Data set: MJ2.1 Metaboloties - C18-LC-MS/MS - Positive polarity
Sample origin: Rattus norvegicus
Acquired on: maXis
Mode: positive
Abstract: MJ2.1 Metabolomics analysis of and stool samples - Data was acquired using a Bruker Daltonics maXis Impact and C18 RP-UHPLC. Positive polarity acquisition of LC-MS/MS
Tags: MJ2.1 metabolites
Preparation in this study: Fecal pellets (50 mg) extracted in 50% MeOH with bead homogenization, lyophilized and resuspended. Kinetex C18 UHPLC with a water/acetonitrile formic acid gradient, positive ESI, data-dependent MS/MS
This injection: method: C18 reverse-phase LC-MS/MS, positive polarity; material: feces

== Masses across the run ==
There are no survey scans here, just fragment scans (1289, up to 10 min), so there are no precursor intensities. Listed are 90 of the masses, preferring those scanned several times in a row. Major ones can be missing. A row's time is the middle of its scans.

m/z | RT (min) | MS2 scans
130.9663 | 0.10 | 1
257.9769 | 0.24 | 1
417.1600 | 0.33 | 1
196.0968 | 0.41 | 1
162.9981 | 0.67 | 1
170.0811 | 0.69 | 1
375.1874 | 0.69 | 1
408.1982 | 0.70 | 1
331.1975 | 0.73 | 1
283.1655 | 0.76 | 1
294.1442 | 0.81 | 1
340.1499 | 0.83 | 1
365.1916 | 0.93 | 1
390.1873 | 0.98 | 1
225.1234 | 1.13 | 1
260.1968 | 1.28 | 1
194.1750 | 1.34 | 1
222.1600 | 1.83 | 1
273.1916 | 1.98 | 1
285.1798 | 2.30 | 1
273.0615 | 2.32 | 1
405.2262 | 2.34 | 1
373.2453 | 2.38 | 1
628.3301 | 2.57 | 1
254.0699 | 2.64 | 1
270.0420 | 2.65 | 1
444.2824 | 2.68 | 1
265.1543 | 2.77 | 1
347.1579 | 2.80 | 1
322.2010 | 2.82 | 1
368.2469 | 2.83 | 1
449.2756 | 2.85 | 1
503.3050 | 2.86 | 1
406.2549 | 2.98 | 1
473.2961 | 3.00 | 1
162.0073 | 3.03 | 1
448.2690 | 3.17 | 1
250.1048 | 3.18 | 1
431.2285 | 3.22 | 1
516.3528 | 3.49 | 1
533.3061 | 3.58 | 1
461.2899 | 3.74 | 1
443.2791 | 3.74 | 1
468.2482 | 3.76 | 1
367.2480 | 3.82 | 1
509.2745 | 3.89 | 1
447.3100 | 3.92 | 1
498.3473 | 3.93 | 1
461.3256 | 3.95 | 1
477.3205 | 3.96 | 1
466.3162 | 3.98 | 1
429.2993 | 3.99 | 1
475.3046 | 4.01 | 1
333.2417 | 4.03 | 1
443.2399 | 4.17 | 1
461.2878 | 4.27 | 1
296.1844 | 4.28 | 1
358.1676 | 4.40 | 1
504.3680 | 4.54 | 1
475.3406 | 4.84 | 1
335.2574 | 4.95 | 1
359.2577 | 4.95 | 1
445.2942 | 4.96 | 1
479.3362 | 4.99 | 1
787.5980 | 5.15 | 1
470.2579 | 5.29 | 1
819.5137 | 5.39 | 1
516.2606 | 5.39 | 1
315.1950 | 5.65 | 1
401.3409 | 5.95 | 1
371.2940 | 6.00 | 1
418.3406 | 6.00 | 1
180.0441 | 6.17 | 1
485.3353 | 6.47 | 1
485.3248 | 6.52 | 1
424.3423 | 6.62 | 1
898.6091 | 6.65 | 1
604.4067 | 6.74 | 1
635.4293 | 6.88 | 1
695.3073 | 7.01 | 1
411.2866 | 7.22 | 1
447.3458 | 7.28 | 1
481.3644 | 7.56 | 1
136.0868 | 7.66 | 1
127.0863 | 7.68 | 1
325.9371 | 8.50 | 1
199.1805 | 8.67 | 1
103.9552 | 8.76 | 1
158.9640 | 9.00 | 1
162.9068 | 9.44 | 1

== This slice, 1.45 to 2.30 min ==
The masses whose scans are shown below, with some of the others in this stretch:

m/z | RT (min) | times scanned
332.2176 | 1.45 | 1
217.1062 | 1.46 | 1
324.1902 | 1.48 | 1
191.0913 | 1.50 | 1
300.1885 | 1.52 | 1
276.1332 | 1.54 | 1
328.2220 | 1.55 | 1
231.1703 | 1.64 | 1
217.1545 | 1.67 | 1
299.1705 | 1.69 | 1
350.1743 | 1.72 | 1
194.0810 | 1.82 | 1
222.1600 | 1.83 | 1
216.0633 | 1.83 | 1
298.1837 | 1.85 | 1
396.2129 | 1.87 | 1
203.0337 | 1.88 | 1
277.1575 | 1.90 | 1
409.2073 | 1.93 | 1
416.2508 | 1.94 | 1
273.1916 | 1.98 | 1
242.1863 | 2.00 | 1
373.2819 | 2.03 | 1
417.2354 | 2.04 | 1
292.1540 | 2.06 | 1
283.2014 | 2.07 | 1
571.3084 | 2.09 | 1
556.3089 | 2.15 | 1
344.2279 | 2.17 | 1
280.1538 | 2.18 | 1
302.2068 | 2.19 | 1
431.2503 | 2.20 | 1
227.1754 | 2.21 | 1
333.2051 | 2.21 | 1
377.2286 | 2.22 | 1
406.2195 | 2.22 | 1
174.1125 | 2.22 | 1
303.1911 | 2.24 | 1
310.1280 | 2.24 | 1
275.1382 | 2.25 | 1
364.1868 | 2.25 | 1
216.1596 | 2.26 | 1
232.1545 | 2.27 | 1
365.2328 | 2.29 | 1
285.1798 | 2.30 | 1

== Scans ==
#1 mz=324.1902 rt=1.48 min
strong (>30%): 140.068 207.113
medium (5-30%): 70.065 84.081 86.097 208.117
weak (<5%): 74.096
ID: Small ions: 86.097 C5H12N+, 84.081 C5H10N+, 70.065 C4H8N+. No formula scored well. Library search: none.

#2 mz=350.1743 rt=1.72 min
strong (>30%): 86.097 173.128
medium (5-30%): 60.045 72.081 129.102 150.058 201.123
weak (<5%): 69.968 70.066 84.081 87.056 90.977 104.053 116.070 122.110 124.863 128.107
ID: Likely formula C14H27N3O5S ([M+H]+, ion C14H28N3O5S+). Confidence 0.98.
Structure candidates for C14H27N3O5S [M+H]+, most likely first:
- Ser-Ile-Met, CCC(C)C(NC(=O)C(N)CO)C(=O)NC(CCSC)C(=O)O (0.11)
- Ser-Leu-Met, CSCCC(NC(=O)C(CC(C)C)NC(=O)C(N)CO)C(=O)O (0.06)
- something else (0.83)
Peak assignments:
- 60.045 C2H6NO+
- 70.066 C4H8N+
- 72.081 C4H10N+
- 86.097 C5H12N+
- 128.107 C7H14NO+
- 129.102 C6H13N2O+
- 150.058 C5H12NO2S+
- 173.128 C8H17N2O2+
- 201.123 C9H17N2O3+

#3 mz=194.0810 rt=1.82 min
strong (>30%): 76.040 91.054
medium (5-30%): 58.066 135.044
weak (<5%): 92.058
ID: [M+H]+ of C10H11NO3: Phenylacetylglycine, O=C(O)CNC(=O)Cc1ccccc1. Confidence 0.93. Class: Carboxylic acids and derivatives.
Structure candidates for C10H11NO3 [M+H]+, most likely first:
- Phenylacetylglycine, O=C(O)CNC(=O)Cc1ccccc1 (0.93)
- something else (0.07)
Peak assignments:
- 58.066 C3H8N+
- 76.040 C2H6NO2+
- 91.054 C7H7+ benzyl/tropylium
- 135.044 C8H7O2+ (loss of C2H5NO)

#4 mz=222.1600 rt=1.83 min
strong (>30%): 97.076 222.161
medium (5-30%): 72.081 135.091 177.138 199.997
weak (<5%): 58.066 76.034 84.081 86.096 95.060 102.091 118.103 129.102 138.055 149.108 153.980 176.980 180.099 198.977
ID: Tentative composition C12H20N3O+. Confidence 0.65.
Peak assignments:
- 58.066 C3H8N+
- 72.081 C4H10N+
- 84.081 C5H10N+
- 86.096 C5H12N+
- 95.060 C5H7N2+
- 97.076 C5H9N2+
- 102.091 C5H12NO+
- 129.102 C6H13N2O+ (loss of C6H7N)
- 135.091 C8H11N2+ (loss of C4H9NO)
- 149.108 C9H13N2+ (loss of C3H7NO)
- 177.138 C11H17N2+ (loss of CH3NO)
- 222.161 C12H20N3O+ (precursor)

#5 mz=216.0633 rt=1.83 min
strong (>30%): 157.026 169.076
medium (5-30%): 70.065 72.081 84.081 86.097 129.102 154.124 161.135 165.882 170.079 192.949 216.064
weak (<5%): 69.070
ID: Appears at about the same time as scan 3, and together they fit one molecule, C10H11NO3, as [M+H]+ there and [M+Na]+ here. So this ion is probably C10H11NNaO3+.

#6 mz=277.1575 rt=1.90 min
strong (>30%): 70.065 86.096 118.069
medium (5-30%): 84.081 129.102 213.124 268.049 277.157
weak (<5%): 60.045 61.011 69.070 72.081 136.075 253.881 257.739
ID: Likely formula C12H24N2O3S ([M+H]+, ion C12H25N2O3S+). Confidence 0.97.
Peak assignments:
- 61.011 C2H5S+
- 70.065 C4H8N+
- 72.081 C4H10N+
- 84.081 C5H10N+
- 86.096 C5H12N+
- 118.069 C5H12NS+
- 129.102 C6H13N2O+
- 213.124 C10H17N2O3+
- 277.157 C12H25N2O3S+ (precursor)

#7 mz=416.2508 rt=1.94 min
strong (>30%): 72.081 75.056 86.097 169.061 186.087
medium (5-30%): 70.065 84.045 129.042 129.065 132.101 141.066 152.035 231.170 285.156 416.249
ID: Likely formula C18H33N5O6 ([M+H]+, ion C18H34N5O6+). Confidence 0.96.
Peak assignments:
- 70.065 C4H8N+
- 72.081 C4H10N+
- 75.056 C2H7N2O+
- 84.045 C4H6NO+
- 86.097 C5H12N+
- 129.065 C5H9N2O2+
- 132.101 C6H14NO2+
- 141.066 C6H9N2O2+
- 152.035 C7H6NO3+
- 169.061 C7H9N2O3+
- 186.087 C7H12N3O3+
- 231.170 C11H23N2O3+
- 285.156 C12H21N4O4+
- 416.249 C18H34N5O6+ (precursor)

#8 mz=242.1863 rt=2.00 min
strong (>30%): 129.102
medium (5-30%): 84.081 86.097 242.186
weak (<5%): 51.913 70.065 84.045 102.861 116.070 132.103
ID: The ion is C12H24N3O2+. Confidence 0.98.
Structure candidates, most likely first:
- isoleucyl-lysine, CCC(C)C(N)C(=O)NC(CCCCN)C(=O)O as [M+H-H2O]+ (0.09)
- 3-(4-aminobutyl)-6-(2-methylpropyl)piperazine-2,5-dione, CC(C)CC1NC(=O)C(CCCCN)NC1=O as [M+H]+ (0.08)
- something else (0.83)
Peak assignments:
- 84.081 C5H10N+
- 86.097 C5H12N+
- 116.070 C5H10NO2+
- 129.102 C6H13N2O+
- 242.186 C12H24N3O2+ (precursor)

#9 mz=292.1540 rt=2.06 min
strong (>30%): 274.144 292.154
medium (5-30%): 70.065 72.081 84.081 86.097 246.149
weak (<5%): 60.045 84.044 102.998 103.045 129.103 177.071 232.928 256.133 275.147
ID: Tentative composition C16H22NO4+. Confidence 0.88.
Peak assignments:
- 70.065 C4H8N+
- 72.081 C4H10N+
- 84.081 C5H10N+
- 86.097 C5H12N+
- 246.149 C15H20NO2+ (loss of CH2O2)
- 274.144 C16H20NO3+ (loss of H2O)
- 292.154 C16H22NO4+ (precursor)

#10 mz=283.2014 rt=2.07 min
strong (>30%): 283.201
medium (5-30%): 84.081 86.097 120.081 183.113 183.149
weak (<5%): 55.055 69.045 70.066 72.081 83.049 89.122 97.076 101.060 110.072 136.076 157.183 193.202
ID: Tentative composition C15H27N2O3+. Confidence 0.51.
Peak assignments:
- 55.055 C4H7+
- 69.045 C3H5N2+
- 70.066 C4H8N+
- 72.081 C4H10N+
- 83.049 C5H7O+
- 84.081 C5H10N+
- 86.097 C5H12N+
- 97.076 C5H9N2+
- 101.060 C5H9O2+
- 120.081 C8H10N+
- 136.076 C8H10NO+
- 183.113 C9H15N2O2+
- 183.149 C10H19N2O+
- 283.201 C15H27N2O3+ (precursor)

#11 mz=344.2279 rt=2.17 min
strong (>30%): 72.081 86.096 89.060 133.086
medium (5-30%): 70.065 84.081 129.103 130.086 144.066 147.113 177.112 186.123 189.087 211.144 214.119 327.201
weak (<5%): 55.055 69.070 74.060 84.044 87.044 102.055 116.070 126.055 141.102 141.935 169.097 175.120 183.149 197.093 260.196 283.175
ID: The ion is C14H34NO8+. Confidence 1.00. Class: Organooxygen compounds.
Peak assignments:
- 89.060 C4H9O2+
- 133.086 C6H13O3+
- 177.112 C8H17O4+
- 327.201 C14H31O8+ (loss of NH3)

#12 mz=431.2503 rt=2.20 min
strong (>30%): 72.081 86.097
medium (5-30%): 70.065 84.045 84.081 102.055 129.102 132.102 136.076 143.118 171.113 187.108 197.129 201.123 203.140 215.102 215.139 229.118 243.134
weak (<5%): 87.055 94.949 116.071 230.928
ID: Tentatively CCC(C)C(N)C(=O)NC(C)C(=O)NC(C(=O)NC(CCC(=O)O)C(=O)O)C(C)C or a related isomer (C19H34N4O7, [M+H]+). Confidence 0.51.
Peak assignments:
- 70.065 C4H8N+
- 72.081 C4H10N+
- 84.045 C4H6NO+
- 84.081 C5H10N+
- 86.097 C5H12N+
- 87.055 C3H7N2O+
- 102.055 C4H8NO2+
- 116.071 C5H10NO2+
- 129.102 C6H13N2O+
- 132.102 C6H14NO2+
- 136.076 C8H10NO+
- 143.118 C7H15N2O+
- 171.113 C8H15N2O2+
- 187.108 C8H15N2O3+
- 197.129 C10H17N2O2+
- 201.123 C9H17N2O3+
- 203.140 C9H19N2O3+
- 215.102 C9H15N2O4+
- 215.139 C10H19N2O3+
- 229.118 C10H17N2O4+
- 243.134 C11H19N2O4+

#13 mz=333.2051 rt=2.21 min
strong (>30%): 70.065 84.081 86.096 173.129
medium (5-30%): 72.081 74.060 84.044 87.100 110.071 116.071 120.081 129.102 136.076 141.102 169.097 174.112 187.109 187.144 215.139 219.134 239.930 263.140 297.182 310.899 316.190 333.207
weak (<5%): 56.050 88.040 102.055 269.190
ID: Small ions: 120.081 C8H10N+, 116.071 C5H10NO2+, 110.071 C5H8N3+, 86.096 C5H12N+, 84.081 C5H10N+, 84.044 C4H6NO+, 74.060 C3H8NO+, 72.081 C4H10N+, 70.065 C4H8N+. No formula scored well. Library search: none.

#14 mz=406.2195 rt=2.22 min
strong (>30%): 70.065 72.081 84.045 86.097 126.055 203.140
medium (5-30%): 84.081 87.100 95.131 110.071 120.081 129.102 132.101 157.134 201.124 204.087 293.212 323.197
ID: Precursor loses C8H13NO5 to 203.140. Small ions: 157.134 C8H17N2O+, 129.102 C6H13N2O+, 126.055 C6H8NO2+, 120.081 C8H10N+, 86.097 C5H12N+, 84.081 C5H10N+, 84.045 C4H6NO+, 72.081 C4H10N+, 70.065 C4H8N+. No formula scored well. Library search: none.

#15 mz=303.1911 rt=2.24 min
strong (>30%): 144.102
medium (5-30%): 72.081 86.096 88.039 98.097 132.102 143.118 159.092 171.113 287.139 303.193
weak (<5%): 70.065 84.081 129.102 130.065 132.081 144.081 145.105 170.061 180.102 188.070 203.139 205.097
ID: Likely formula C14H26N2O5 ([M+H]+, ion C14H27N2O5+). Confidence 0.91. Class: Carboxylic acids and derivatives.
Peak assignments:
- 72.081 C4H10N+
- 86.096 C5H12N+
- 88.039 C3H6NO2+
- 98.097 C6H12N+
- 132.102 C6H14NO2+
- 143.118 C7H15N2O+
- 144.102 C7H14NO2+
- 159.092 C10H11N2+
- 171.113 C8H15N2O2+
- 303.193 C14H27N2O5+ (precursor)

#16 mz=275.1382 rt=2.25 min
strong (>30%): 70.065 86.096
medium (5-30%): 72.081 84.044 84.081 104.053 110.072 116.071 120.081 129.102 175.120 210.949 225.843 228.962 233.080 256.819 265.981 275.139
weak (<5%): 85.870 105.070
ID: The ion is C15H19N2O3+. Confidence 1.00. Class: Carboxylic acids and derivatives.
Peak assignments:
- 70.065 C4H8N+
- 72.081 C4H10N+
- 84.044 C4H6NO+
- 84.081 C5H10N+
- 86.096 C5H12N+
- 105.070 C8H9+
- 116.071 C5H10NO2+
- 120.081 C8H10N+
- 129.102 C6H13N2O+
- 275.139 C15H19N2O3+ (precursor)

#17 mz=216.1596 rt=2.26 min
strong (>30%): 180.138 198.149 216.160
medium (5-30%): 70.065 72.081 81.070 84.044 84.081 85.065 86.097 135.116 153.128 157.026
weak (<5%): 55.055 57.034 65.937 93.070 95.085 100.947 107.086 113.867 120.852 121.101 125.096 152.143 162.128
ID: Likely formula C11H21NO3 ([M+H]+, ion C11H22NO3+). Confidence 0.89.
Peak assignments:
- 70.065 C4H8N+
- 72.081 C4H10N+
- 81.070 C6H9+
- 84.044 C4H6NO+
- 84.081 C5H10N+
- 85.065 C5H9O+
- 86.097 C5H12N+
- 93.070 C7H9+
- 135.116 C10H15+
- 153.128 C10H17O+ (loss of CH5NO2)
- 162.128 C11H16N+ (loss of 3 H2O)
- 180.138 C11H18NO+ (loss of 2 H2O)
- 198.149 C11H20NO2+ (loss of H2O)
- 216.160 C11H22NO3+ (precursor)

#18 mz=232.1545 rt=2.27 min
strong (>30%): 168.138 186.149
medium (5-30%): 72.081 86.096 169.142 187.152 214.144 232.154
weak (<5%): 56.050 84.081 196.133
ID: The ion is C11H22NO4+. Confidence 1.00.
Peak assignments:
- 56.050 C3H6N+
- 72.081 C4H10N+
- 84.081 C5H10N+
- 86.096 C5H12N+
- 168.138 C10H18NO+ (loss of CH2O2 + H2O)
- 186.149 C10H20NO2+ (loss of CH2O2)
- 214.144 C11H20NO3+ (loss of H2O)
- 232.154 C11H22NO4+ (precursor)

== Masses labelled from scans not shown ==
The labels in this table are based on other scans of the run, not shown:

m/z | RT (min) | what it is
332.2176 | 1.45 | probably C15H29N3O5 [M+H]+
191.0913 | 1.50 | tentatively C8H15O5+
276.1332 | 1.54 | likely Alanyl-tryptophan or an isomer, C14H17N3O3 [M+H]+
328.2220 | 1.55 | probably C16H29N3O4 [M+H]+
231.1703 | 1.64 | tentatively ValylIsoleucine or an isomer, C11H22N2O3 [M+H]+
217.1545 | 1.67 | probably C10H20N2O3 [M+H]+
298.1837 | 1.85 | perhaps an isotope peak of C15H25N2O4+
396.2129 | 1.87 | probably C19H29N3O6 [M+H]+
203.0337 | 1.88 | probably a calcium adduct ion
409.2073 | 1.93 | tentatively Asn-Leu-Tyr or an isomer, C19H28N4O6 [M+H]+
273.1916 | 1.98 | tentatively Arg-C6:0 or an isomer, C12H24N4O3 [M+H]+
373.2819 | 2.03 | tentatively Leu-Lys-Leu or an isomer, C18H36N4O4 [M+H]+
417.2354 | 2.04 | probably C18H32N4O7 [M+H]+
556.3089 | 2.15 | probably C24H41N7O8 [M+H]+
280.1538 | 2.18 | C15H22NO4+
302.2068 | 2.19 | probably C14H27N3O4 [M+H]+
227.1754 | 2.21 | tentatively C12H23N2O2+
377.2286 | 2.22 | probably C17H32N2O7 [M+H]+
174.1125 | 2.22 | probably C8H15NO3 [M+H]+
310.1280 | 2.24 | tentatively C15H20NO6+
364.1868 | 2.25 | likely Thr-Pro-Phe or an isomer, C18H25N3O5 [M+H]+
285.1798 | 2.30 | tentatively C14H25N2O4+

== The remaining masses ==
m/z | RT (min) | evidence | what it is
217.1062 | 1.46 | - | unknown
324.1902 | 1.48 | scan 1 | unknown
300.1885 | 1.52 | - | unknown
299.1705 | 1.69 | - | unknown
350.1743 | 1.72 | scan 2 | probably C14H27N3O5S [M+H]+
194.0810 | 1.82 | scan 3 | Phenylacetylglycine, C10H11NO3 [M+H]+
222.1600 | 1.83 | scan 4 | tentatively C12H20N3O+
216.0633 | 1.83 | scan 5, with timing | probably [M+Na]+ of the molecule that gives 194.0810 (Phenylacetylglycine)
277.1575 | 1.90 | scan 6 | probably C12H24N2O3S [M+H]+
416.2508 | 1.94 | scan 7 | probably C18H33N5O6 [M+H]+
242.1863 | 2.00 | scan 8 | C12H24N3O2+
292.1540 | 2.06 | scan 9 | tentatively C16H22NO4+
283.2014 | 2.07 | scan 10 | tentatively C15H27N2O3+
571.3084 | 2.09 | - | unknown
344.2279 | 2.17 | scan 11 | C14H34NO8+
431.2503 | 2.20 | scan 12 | tentatively CCC(C)C(N)C(=O)NC(C)C(=O)NC(C(=O)NC(CCC(=O)O)C(=O)O)C(C)C or an isomer, C19H34N4O7 [M+H]+
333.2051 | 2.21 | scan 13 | unknown
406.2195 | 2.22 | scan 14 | unknown
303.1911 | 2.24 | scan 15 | probably C14H26N2O5 [M+H]+
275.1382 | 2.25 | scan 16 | C15H19N2O3+
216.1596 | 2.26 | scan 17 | probably C11H21NO3 [M+H]+
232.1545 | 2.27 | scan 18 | C11H22NO4+
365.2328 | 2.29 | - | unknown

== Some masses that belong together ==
- At 1.82 min, 2 masses probably come from one molecule, Phenylacetylglycine (C10H11NO3): 194.0810 [M+H]+ and 216.0633 [M+Na]+.